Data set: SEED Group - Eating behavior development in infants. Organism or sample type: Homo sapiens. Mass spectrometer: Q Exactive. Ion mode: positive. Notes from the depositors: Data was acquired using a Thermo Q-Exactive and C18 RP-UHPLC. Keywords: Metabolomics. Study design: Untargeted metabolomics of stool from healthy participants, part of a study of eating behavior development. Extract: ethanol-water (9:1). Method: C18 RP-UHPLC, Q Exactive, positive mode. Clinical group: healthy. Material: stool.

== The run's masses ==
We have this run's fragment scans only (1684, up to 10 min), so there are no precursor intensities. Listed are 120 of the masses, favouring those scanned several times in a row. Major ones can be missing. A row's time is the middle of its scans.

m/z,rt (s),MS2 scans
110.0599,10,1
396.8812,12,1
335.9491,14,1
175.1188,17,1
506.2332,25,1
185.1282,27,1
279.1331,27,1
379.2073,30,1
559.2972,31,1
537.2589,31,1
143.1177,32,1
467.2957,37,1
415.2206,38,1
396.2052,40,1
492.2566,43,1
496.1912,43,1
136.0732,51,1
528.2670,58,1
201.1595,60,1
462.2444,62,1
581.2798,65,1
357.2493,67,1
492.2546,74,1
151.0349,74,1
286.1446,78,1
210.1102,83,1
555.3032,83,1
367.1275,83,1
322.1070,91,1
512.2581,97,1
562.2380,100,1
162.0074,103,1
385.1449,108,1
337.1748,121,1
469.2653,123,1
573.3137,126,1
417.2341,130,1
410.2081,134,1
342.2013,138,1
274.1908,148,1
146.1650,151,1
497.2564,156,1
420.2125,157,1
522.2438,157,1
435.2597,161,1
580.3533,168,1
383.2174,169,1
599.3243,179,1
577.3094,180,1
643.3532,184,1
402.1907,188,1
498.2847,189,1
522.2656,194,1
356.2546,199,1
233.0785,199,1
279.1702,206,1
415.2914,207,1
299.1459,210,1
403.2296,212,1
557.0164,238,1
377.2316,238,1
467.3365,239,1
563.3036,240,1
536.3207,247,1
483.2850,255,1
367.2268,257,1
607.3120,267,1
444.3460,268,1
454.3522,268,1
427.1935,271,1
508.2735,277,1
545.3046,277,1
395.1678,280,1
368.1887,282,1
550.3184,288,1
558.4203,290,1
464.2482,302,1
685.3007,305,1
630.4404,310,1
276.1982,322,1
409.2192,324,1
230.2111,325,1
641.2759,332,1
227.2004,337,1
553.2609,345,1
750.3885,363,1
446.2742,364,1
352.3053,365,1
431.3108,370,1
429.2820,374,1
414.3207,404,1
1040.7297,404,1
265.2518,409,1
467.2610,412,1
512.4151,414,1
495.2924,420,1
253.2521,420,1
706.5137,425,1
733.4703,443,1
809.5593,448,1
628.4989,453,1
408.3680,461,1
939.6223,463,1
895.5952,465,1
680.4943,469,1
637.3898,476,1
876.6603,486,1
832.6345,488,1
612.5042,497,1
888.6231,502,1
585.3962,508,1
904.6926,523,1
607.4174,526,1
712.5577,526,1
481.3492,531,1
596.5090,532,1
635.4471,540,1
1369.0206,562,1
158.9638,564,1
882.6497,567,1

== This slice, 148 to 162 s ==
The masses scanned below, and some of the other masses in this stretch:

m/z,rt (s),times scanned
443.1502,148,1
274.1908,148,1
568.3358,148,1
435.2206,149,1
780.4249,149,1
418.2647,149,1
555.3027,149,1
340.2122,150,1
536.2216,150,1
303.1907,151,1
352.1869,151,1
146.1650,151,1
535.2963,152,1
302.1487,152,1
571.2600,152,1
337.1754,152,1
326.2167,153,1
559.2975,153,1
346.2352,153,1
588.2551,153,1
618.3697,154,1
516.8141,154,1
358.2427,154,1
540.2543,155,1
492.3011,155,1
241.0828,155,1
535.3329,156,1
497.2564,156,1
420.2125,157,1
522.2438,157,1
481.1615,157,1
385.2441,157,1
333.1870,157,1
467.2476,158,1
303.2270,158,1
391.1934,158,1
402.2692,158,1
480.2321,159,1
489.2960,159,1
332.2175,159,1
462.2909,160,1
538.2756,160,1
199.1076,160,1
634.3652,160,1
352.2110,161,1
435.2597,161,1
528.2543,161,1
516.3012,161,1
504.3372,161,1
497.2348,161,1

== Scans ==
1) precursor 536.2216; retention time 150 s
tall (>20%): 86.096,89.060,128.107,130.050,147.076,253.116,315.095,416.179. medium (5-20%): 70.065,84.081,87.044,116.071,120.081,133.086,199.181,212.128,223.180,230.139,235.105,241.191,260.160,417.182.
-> Ion formula probably C23H35N3NaO10+. This ion alone may not settle the call. (p = 0.69).
Peak formulas, by exact mass: 70.065: C4H8N+; 84.081: C5H10N+; 86.096: C5H12N+; 87.044: C4H7O2+; 89.060: C4H9O2+; 116.071: C5H10NO2+; 120.081: C8H10N+; 128.107: C7H14NO+; 130.050: C5H8NO3+; 147.076: C5H11N2O3+; 199.181: C11H23N2O+; 212.128: C11H18NO3+; 223.180: C13H23N2O+; 230.139: C11H20NO4+; 235.105: C10H16N2NaO3+; 241.191: C13H25N2O2+; 253.116: C10H18N2NaO4+; 260.160: C11H22N3O4+; 315.095: C14H16N2NaO5+

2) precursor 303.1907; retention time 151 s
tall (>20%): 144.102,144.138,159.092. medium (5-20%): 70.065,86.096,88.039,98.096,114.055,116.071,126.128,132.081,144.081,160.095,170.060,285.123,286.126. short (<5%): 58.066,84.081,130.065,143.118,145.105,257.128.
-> Likely formula C14H26N2O5 ([M+H]+, ion C14H27N2O5+). (p = 0.82). Likely class: Carboxylic acids and derivatives.
Peak formulas, by exact mass: 70.065: C4H8N+; 86.096: C5H12N+; 88.039: C3H6NO2+; 98.096: C6H12N+; 114.055: C5H8NO2+ (C9H19NO3 lost); 116.071: C5H10NO2+ (C9H17NO3 lost); 126.128: C8H16N+ (C6H11NO5 lost); 130.065: C9H8N+; 132.081: C9H10N+; 144.081: C10H10N+; 144.102: C7H14NO2+ (C7H13NO3 lost); 144.138: C8H18NO+ (C6H9NO4 lost); 159.092: C10H11N2+

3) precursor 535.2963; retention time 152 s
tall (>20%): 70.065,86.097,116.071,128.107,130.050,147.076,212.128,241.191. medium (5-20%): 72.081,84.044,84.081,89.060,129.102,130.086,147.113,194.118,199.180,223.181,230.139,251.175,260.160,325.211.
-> Likely formula C23H42N4O10 ([M+H]+, ion C23H43N4O10+). (p = 0.98).
Peak formulas, by exact mass: 70.065: C4H8N+; 72.081: C4H10N+; 84.044: C4H6NO+; 84.081: C5H10N+; 86.097: C5H12N+; 89.060: C4H9O2+; 116.071: C5H10NO2+; 128.107: C7H14NO+; 129.102: C6H13N2O+; 130.050: C5H8NO3+; 130.086: C6H12NO2+; 147.076: C5H11N2O3+; 147.113: C6H15N2O2+; 194.118: C11H16NO2+; 199.180: C11H23N2O+; 212.128: C11H18NO3+; 223.181: C13H23N2O+; 230.139: C11H20NO4+; 241.191: C13H25N2O2+; 251.175: C14H23N2O2+; 260.160: C11H22N3O4+; 325.211: C17H29N2O4+

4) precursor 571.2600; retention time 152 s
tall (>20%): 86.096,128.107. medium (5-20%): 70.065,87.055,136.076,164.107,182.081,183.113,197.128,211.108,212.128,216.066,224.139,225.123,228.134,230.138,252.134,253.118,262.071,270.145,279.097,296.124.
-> Candidate ion formulas, none certain: C25H39N4O11+, score 0.09. By mass alone: 164.107 C10H14NO+, 136.076 C8H10NO+, 128.107 C7H14NO+, 87.055 C3H7N2O+, 86.096 C5H12N+, 70.065 C4H8N+. Commonly read as 86.096 (leucine or isoleucine immonium), though other structures fit.

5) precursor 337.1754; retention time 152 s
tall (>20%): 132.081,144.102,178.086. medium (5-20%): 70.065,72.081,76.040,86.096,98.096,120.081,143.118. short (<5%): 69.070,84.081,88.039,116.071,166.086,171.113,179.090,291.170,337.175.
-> Likely formula C17H24N2O5 ([M+H]+, ion C17H25N2O5+). (p = 0.98). Likely class: Carboxylic acids and derivatives.
Peak formulas, by exact mass: 70.065: C4H8N+; 72.081: C4H10N+; 76.040: C2H6NO2+; 86.096: C5H12N+; 98.096: C6H12N+; 120.081: C8H10N+; 132.081: C9H10N+; 143.118: C7H15N2O+ (C10H10O4 lost); 144.102: C7H14NO2+ (C10H11NO3 lost); 178.086: C10H12NO2+ (C7H13NO3 lost); 337.175: precursor
Possible structures for C17H24N2O5 [M+H]+ (probability): 23% CC(C)CC(NC(=O)C(Cc1ccccc1)NCC(=O)O)C(=O)O; 9% CCC(C)C(NC(=O)C(Cc1ccccc1)NCC(=O)O)C(=O)O (in silico); 68% other

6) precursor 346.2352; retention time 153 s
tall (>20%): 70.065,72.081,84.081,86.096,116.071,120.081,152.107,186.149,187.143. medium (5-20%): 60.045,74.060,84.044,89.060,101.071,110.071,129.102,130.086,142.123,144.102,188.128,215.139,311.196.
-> Likely formula C16H31N3O5 ([M+H]+, ion C16H32N3O5+). (p = 0.95). Likely class: Polypeptides.
Peak formulas, by exact mass: 60.045: C2H6NO+; 70.065: C4H8N+; 72.081: C4H10N+; 74.060: C3H8NO+; 84.044: C4H6NO+; 84.081: C5H10N+; 86.096: C5H12N+; 89.060: C4H9O2+; 101.071: C4H9N2O+; 110.071: C5H8N3+; 116.071: C5H10NO2+; 120.081: C8H10N+; 129.102: C6H13N2O+; 130.086: C6H12NO2+; 142.123: C8H16NO+; 144.102: C7H14NO2+; 152.107: C9H14NO+ (C7H18N2O4 lost); 186.149: C10H20NO2+ (C6H12N2O3 lost); 187.143: C9H19N2O2+ (C7H13NO3 lost); 188.128: C9H18NO3+ (C7H14N2O2 lost); 215.139: C10H19N2O3+ (C6H13NO2 lost); 311.196: C16H27N2O4+ (H2O + NH3 lost)
Possible structures for C16H31N3O5 [M+H]+ (probability): 18% Thr-Ile-Ile, CCC(C)C(NC(=O)C(NC(=O)C(N)C(C)O)C(C)CC)C(=O)O; 5% Thr-Leu-Ile, CCC(C)C(NC(=O)C(CC(C)C)NC(=O)C(N)C(C)O)C(=O)O; 4% Thr-Ile-Leu, CCC(C)C(NC(=O)C(N)C(C)O)C(=O)NC(CC(C)C)C(=O)O; 73% other

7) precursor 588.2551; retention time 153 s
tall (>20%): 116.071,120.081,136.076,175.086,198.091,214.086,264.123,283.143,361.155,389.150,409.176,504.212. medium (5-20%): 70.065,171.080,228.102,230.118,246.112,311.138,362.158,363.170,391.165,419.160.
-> Likely formula C29H37N3O10 ([M+H]+, ion C29H38N3O10+). (p = 0.81). Likely class: Carboxylic acids and derivatives.
Peak formulas, by exact mass: 70.065: C4H8N+; 116.071: C5H10NO2+; 120.081: C8H10N+; 136.076: C8H10NO+; 171.080: C12H11O+; 175.086: C10H11N2O+; 198.091: C13H12NO+; 214.086: C13H12NO2+; 228.102: C14H14NO2+; 230.118: C14H16NO2+; 246.112: C14H16NO3+; 264.123: C14H18NO4+; 283.143: C17H19N2O2+; 311.138: C18H19N2O3+; 361.155: C22H21N2O3+; 363.170: C22H23N2O3+; 391.165: C23H23N2O4+ (C6H15NO6 lost); 409.176: C23H25N2O5+ (C6H13NO5 lost); 504.212: C28H30N3O6+
Possible structures for C29H37N3O10 [M+H]+ (probability): 11% O=C(NC(Cc1ccc(O)cc1)C(=O)N1CCCC1C(=O)O)C(Cc1ccccc1)NCC(=O)C(O)C(O)C(O)CO (in silico); 89% other

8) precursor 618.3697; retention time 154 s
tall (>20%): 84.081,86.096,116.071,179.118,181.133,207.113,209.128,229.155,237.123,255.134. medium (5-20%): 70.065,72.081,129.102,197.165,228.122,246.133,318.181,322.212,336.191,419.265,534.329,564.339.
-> Likely formula C28H51N5O10 ([M+H]+, ion C28H52N5O10+). (p = 0.77).
Peak formulas, by exact mass: 70.065: C4H8N+; 72.081: C4H10N+; 84.081: C5H10N+; 86.096: C5H12N+; 116.071: C5H10NO2+; 129.102: C6H13N2O+; 179.118: C10H15N2O+; 181.133: C10H17N2O+; 197.165: C11H21N2O+; 207.113: C11H15N2O2+; 209.128: C11H17N2O2+; 228.122: C11H18NO4+; 229.155: C11H21N2O3+; 237.123: C12H17N2O3+; 246.133: C11H20NO5+; 255.134: C12H19N2O4+; 318.181: C17H24N3O3+; 322.212: C17H28N3O3+; 336.191: C17H26N3O4+; 419.265: C21H39O8+ (C7H13N5O2 lost); 564.339: C28H46N5O7+ (3 H2O lost)

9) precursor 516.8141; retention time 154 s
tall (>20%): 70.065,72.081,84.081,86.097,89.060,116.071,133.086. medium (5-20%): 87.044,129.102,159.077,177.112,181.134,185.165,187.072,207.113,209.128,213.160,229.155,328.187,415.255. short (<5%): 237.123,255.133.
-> By mass alone: 129.102 C6H13N2O+, 116.071 C5H10NO2+, 89.060 C4H9O2+, 87.044 C4H7O2+, 86.097 C5H12N+, 84.081 C5H10N+, 72.081 C4H10N+, 70.065 C4H8N+. Commonly read as 89.060 (polyethylene glycol unit), 86.097 (leucine or isoleucine immonium), 84.081 (lysine or pipecolate immonium), though other structures fit.

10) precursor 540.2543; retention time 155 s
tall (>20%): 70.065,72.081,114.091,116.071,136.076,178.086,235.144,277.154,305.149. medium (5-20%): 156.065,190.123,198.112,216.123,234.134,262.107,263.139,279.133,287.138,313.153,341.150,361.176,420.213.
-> Ion formula probably C23H39N3NaO10+. This ion alone may not settle the call. (p = 0.81).
Peak formulas, by exact mass: 70.065: C4H8N+; 72.081: C4H10N+; 114.091: C6H12NO+; 116.071: C5H10NO2+; 136.076: C8H10NO+; 156.065: C7H10NO3+; 178.086: C10H12NO2+; 190.123: C12H16NO+; 198.112: C10H16NO3+; 216.123: C10H18NO4+; 234.134: C10H20NO5+; 235.144: C13H19N2O2+; 262.107: C14H16NO4+; 263.139: C14H19N2O3+; 277.154: C15H21N2O3+; 279.133: C14H19N2O4+; 287.138: C16H19N2O3+; 305.149: C16H21N2O4+; 313.153: C16H22N2NaO3+; 420.213: C21H30N3O6+

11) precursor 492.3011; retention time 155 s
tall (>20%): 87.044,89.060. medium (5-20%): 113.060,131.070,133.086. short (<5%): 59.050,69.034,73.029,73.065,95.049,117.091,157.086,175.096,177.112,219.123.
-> Tentatively OCCOCCOCCOCCOCCOOCCOCCOCCOCCOCCO or a related isomer (C20H42O12, [M+NH4]+). (p = 0.52). Likely class: Organooxygen compounds.
Peak formulas, by exact mass: 73.029: C3H5O2+; 87.044: C4H7O2+; 89.060: C4H9O2+; 95.049: C6H7O+; 113.060: C6H9O2+; 131.070: C6H11O3+
Possible structures for C20H42O12 [M+NH4]+ (probability): 20% OCCOCCOCCOCCOCCOOCCOCCOCCOCCOCCO; 80% other

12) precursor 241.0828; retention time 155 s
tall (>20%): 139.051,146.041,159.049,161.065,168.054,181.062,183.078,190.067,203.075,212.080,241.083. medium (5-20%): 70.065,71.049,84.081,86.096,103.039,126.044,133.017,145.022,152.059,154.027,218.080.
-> Mass differences fit C2H4O2 to 181.062. By mass alone: 103.039 C4H7O3+, 84.081 C5H10N+, 71.049 C4H7O+, 70.065 C4H8N+. Commonly read as 70.065 (proline immonium), though other structures fit.

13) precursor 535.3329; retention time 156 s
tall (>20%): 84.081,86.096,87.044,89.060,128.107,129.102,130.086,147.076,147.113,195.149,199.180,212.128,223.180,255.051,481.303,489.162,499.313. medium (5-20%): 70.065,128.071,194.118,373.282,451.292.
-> Mass differences fit 2 H2O to 499.313, 3 H2O to 481.303, C6H10O5 to 373.282. By mass alone: 147.113 C6H15N2O2+, 147.076 C5H11N2O3+, 130.086 C6H12NO2+, 129.102 C6H13N2O+, 128.107 C7H14NO+, 128.071 C6H10NO2+, 89.060 C4H9O2+, 87.044 C4H7O2+, 86.096 C5H12N+, 84.081 C5H10N+, 70.065 C4H8N+. Commonly read as 89.060 (polyethylene glycol unit), 86.096 (leucine or isoleucine immonium), 84.081 (lysine or pipecolate immonium), though other structures fit.

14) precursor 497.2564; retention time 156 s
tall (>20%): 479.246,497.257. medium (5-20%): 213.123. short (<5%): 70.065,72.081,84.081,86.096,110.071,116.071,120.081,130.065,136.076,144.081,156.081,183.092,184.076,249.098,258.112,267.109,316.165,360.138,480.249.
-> Appears at about the same time as scan 11, and the two masses fit one molecule, C20H42O12, as [M+NH4]+ there and [M+Na]+ here. Tentatively OCCOCCOCCOCCOCCOOCCOCCOCCOCCOCCO or a related isomer (C20H42O12, [M+Na]+). This ion alone may not settle the call. (p = 0.52).
Peak formulas, by exact mass: 479.246: C20H40NaO11+ (H2O lost); 497.257: precursor

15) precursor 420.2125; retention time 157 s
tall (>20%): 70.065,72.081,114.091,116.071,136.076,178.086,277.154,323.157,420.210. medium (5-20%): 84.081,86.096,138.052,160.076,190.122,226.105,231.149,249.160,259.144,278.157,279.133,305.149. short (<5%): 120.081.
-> Likely formula C21H29N3O6 ([M+H]+, ion C21H30N3O6+). (p = 0.97). Likely class: Carboxylic acids and derivatives.
Peak formulas, by exact mass: 70.065: C4H8N+; 72.081: C4H10N+; 84.081: C5H10N+; 86.096: C5H12N+; 114.091: C6H12NO+; 116.071: C5H10NO2+; 120.081: C8H10N+; 136.076: C8H10NO+; 160.076: C10H10NO+; 178.086: C10H12NO2+; 190.122: C12H16NO+; 231.149: C14H19N2O+ (C7H11NO5 lost); 249.160: C14H21N2O2+ (C7H9NO4 lost); 259.144: C15H19N2O2+ (C6H11NO4 lost); 277.154: C15H21N2O3+ (C6H9NO3 lost); 279.133: C14H19N2O4+ (C7H11NO2 lost); 305.149: C16H21N2O4+ (C5H9NO2 lost); 420.210: precursor

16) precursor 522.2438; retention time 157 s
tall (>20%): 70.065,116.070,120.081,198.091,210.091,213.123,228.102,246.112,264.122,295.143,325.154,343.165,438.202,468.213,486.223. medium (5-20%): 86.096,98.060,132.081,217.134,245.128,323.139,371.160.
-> Likely formula C25H35N3O9 ([M+H]+, ion C25H36N3O9+). (p = 0.92). Likely class: Carboxylic acids and derivatives.
Peak formulas, by exact mass: 70.065: C4H8N+; 86.096: C5H12N+; 98.060: C5H8NO+; 116.070: C5H10NO2+; 120.081: C8H10N+; 132.081: C9H10N+; 198.091: C13H12NO+; 210.091: C14H12NO+; 213.123: C10H17N2O3+; 217.134: C13H17N2O+; 228.102: C14H14NO2+; 245.128: C14H17N2O2+; 246.112: C14H16NO3+; 264.122: C14H18NO4+; 295.143: C18H19N2O2+; 325.154: C19H21N2O3+ (C6H15NO6 lost); 343.165: C19H23N2O4+ (C6H13NO5 lost); 371.160: C20H23N2O5+ (C5H13NO4 lost); 438.202: C24H28N3O5+; 468.213: C25H30N3O6+ (3 H2O lost); 486.223: C25H32N3O7+ (2 H2O lost)
Possible structures for C25H35N3O9 [M+H]+ (probability): 14% O=C(CNC(Cc1ccccc1)C(=O)N1CCCC1C(=O)N1CCCC1C(=O)O)C(O)C(O)C(O)CO (in silico); 4% O=C(O)C1CCCN1C(=O)C1CCCN1C(=O)C(Cc1ccccc1)NCC1(O)OC(CO)C(O)C1O (in silico); 82% other

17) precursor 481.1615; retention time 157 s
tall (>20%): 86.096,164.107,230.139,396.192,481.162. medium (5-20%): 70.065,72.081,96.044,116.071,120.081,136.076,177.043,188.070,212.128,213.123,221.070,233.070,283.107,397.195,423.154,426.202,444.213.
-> By mass alone: 136.076 C8H10NO+, 120.081 C8H10N+, 116.071 C5H10NO2+, 96.044 C5H6NO+, 86.096 C5H12N+, 72.081 C4H10N+, 70.065 C4H8N+. Commonly read as 136.076 (tyrosine immonium), 120.081 (phenylalanine immonium), 86.096 (leucine or isoleucine immonium), though other structures fit.

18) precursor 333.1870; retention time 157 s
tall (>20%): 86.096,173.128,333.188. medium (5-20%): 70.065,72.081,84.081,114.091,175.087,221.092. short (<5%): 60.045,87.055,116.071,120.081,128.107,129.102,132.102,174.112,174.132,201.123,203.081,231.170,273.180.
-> By mass alone: 120.081 C8H10N+, 116.071 C5H10NO2+, 114.091 C6H12NO+, 87.055 C3H7N2O+, 86.096 C5H12N+, 84.081 C5H10N+, 72.081 C4H10N+, 70.065 C4H8N+, 60.045 C2H6NO+. Commonly read as 86.096 (leucine or isoleucine immonium), 84.081 (lysine or pipecolate immonium), 70.065 (proline immonium), though other structures fit.

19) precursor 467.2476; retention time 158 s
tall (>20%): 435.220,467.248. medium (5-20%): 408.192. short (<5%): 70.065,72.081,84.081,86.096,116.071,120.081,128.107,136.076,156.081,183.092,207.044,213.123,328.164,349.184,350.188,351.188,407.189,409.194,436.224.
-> Ion formula probably C22H35N4O7+. This scan alone may not settle the call.

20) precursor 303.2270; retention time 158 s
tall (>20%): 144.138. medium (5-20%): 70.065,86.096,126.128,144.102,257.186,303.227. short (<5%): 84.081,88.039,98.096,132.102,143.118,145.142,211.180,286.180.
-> Likely formula C15H30N2O4 ([M+H]+, ion C15H31N2O4+). (p = 0.95). Likely class: Carboxylic acids and derivatives.
Peak formulas, by exact mass: 70.065: C4H8N+; 86.096: C5H12N+; 126.128: C8H16N+ (C7H15NO4 lost); 144.102: C7H14NO2+ (C8H17NO2 lost); 144.138: C8H18NO+ (C7H13NO3 lost); 257.186: C13H25N2O3+ (C2H6O lost); 303.227: precursor

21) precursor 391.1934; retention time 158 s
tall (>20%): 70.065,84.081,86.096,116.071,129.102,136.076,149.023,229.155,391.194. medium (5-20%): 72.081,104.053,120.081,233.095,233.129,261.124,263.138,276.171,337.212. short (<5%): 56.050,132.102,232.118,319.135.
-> Candidate ion formulas, none certain: C14H27N6O7+, score 0.15. By mass alone: 136.076 C8H10NO+, 132.102 C6H14NO2+, 129.102 C6H13N2O+, 120.081 C8H10N+, 116.071 C5H10NO2+, 86.096 C5H12N+, 84.081 C5H10N+, 72.081 C4H10N+, 70.065 C4H8N+, 56.050 C3H6N+. Commonly read as 136.076 (tyrosine immonium), 120.081 (phenylalanine immonium), 86.096 (leucine or isoleucine immonium), though other structures fit.

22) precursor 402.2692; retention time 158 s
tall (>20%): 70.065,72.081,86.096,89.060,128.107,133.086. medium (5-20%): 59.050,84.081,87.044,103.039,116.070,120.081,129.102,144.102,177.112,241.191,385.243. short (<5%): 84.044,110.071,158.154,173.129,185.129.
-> The ion is C17H40NO9+. (p = 0.97). Likely class: Organooxygen compounds. This scan alone may not settle the call.
Peak formulas, by exact mass: 59.050: C3H7O+; 87.044: C4H7O2+; 89.060: C4H9O2+; 103.039: C4H7O3+; 158.154: C9H20NO+; 177.112: C8H17O4+; 385.243: C17H37O9+ (NH3 lost)

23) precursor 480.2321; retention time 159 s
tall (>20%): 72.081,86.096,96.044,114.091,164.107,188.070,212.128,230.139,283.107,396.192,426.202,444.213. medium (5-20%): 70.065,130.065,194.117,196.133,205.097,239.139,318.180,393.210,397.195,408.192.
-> Likely formula C23H33N3O8 ([M+H]+, ion C23H34N3O8+). (p = 0.89).
Peak formulas, by exact mass: 70.065: C4H8N+; 72.081: C4H10N+; 86.096: C5H12N+; 96.044: C5H6NO+; 114.091: C6H12NO+; 130.065: C9H8N+; 164.107: C10H14NO+; 188.070: C11H10NO2+; 194.117: C11H16NO2+; 196.133: C11H18NO2+; 205.097: C11H13N2O2+; 212.128: C11H18NO3+; 230.139: C11H20NO4+; 239.139: C12H19N2O3+; 318.180: C17H24N3O3+ (C6H10O5 lost); 396.192: C22H26N3O4+; 408.192: C23H26N3O4+; 426.202: C23H28N3O5+ (3 H2O lost); 444.213: C23H30N3O6+ (2 H2O lost)
Possible structures for C23H33N3O8 [M+H]+ (probability): 15% CC(C)CC(NCC(=O)C(O)C(O)C(O)CO)C(=O)NC(Cc1c[nH]c2ccccc12)C(=O)O (in silico); 4% CCC(C)C(NCC(=O)C(O)C(O)C(O)CO)C(=O)NC(Cc1c[nH]c2ccccc12)C(=O)O (in silico); 81% other

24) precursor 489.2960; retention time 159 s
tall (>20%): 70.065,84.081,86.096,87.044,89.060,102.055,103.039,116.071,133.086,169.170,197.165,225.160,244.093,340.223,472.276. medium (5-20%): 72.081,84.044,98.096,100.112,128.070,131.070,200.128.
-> Candidate ion formulas, none certain: C27H41N2O6+, score 0.31. By mass alone: 169.170 C10H21N2+, 131.070 C6H11O3+, 128.070 C6H10NO2+, 116.071 C5H10NO2+, 103.039 C4H7O3+, 102.055 C4H8NO2+, 100.112 C6H14N+, 98.096 C6H12N+, 89.060 C4H9O2+, 87.044 C4H7O2+, 86.096 C5H12N+, 84.081 C5H10N+, 84.044 C4H6NO+, 72.081 C4H10N+, 70.065 C4H8N+. Commonly read as 89.060 (polyethylene glycol unit), 86.096 (leucine or isoleucine immonium), 84.081 (lysine or pipecolate immonium), though other structures fit.

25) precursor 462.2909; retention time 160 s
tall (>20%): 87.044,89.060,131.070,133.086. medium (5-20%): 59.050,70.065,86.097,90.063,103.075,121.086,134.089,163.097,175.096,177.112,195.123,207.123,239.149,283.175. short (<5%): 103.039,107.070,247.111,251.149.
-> Tentatively OCCOCCOCCOCCOCCOCCOCCOCCOCCOCO or a related isomer (C19H40O11, [M+NH4]+). (p = 0.51).
Peak formulas, by exact mass: 59.050: C3H7O+; 87.044: C4H7O2+; 89.060: C4H9O2+; 103.039: C4H7O3+; 103.075: C5H11O2+; 107.070: C4H11O3+; 121.086: C5H13O3+; 131.070: C6H11O3+; 163.097: C7H15O4+; 175.096: C8H15O4+; 177.112: C8H17O4+; 195.123: C8H19O5+; 207.123: C9H19O5+; 239.149: C10H23O6+; 283.175: C12H27O7+ (C7H17NO4 lost)

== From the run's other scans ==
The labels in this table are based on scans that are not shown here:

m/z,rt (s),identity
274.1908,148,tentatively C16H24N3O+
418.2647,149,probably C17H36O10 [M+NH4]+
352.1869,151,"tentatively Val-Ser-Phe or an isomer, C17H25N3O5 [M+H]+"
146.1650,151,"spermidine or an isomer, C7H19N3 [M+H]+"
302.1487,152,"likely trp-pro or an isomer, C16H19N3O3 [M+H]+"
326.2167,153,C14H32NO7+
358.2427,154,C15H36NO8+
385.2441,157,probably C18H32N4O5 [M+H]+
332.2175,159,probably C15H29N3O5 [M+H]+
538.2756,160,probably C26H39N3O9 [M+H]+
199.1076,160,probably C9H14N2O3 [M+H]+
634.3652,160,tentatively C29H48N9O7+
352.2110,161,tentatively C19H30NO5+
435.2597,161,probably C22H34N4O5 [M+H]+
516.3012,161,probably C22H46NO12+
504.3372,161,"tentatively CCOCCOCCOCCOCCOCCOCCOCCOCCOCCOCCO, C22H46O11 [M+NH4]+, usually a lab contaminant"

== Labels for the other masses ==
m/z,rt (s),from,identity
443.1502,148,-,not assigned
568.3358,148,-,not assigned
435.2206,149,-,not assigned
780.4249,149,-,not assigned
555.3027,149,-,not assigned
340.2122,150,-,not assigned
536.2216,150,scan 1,tentatively C23H35N3NaO10+
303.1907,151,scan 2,probably C14H26N2O5 [M+H]+
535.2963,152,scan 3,probably C23H42N4O10 [M+H]+
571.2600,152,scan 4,not assigned
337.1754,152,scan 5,probably C17H24N2O5 [M+H]+
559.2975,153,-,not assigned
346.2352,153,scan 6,probably C16H31N3O5 [M+H]+
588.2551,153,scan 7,probably C29H37N3O10 [M+H]+
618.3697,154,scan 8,probably C28H51N5O10 [M+H]+
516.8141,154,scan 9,not assigned
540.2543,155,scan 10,tentatively C23H39N3NaO10+
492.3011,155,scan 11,"tentatively OCCOCCOCCOCCOCCOOCCOCCOCCOCCOCCO or an isomer, C20H42O12 [M+NH4]+, usually a lab contaminant"
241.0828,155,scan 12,not assigned
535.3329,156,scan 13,not assigned
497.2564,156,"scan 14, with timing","probably [M+Na]+ of the molecule that gives 492.3011 (tentatively OCCOCCOCCOCCOCCOOCCOCCOCCOCCOCCO or an isomer), usually a lab contaminant"
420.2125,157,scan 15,probably C21H29N3O6 [M+H]+
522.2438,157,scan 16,probably C25H35N3O9 [M+H]+
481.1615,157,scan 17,not assigned
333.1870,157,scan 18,not assigned
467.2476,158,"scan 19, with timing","tentatively C22H35N4O7+, though it may just be [M+Na]+ of the molecule that gives 462.2909 (tentatively OCCOCCOCCOCCOCCOCCOCCOCCOCCOCO or an isomer), usually a lab contaminant"
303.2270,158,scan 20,probably C15H30N2O4 [M+H]+
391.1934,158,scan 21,not assigned
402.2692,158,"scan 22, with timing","probably C17H40NO9+, though it may just be [M+NH4]+ of the molecule that gives 385.2441 (C18H32N4O5)"
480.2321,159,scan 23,probably C23H33N3O8 [M+H]+
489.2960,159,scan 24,not assigned
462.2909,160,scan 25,"tentatively OCCOCCOCCOCCOCCOCCOCCOCCOCCOCO or an isomer, C19H40O11 [M+NH4]+, usually a lab contaminant"
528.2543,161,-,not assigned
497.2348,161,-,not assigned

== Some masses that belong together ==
- At 155 s, 2 masses probably come from one molecule, tentatively OCCOCCOCCOCCOCCOOCCOCCOCCOCCOCCO or an isomer (C20H42O12), usually a lab contaminant: 492.3011 [M+NH4]+ and 497.2564 [M+Na]+.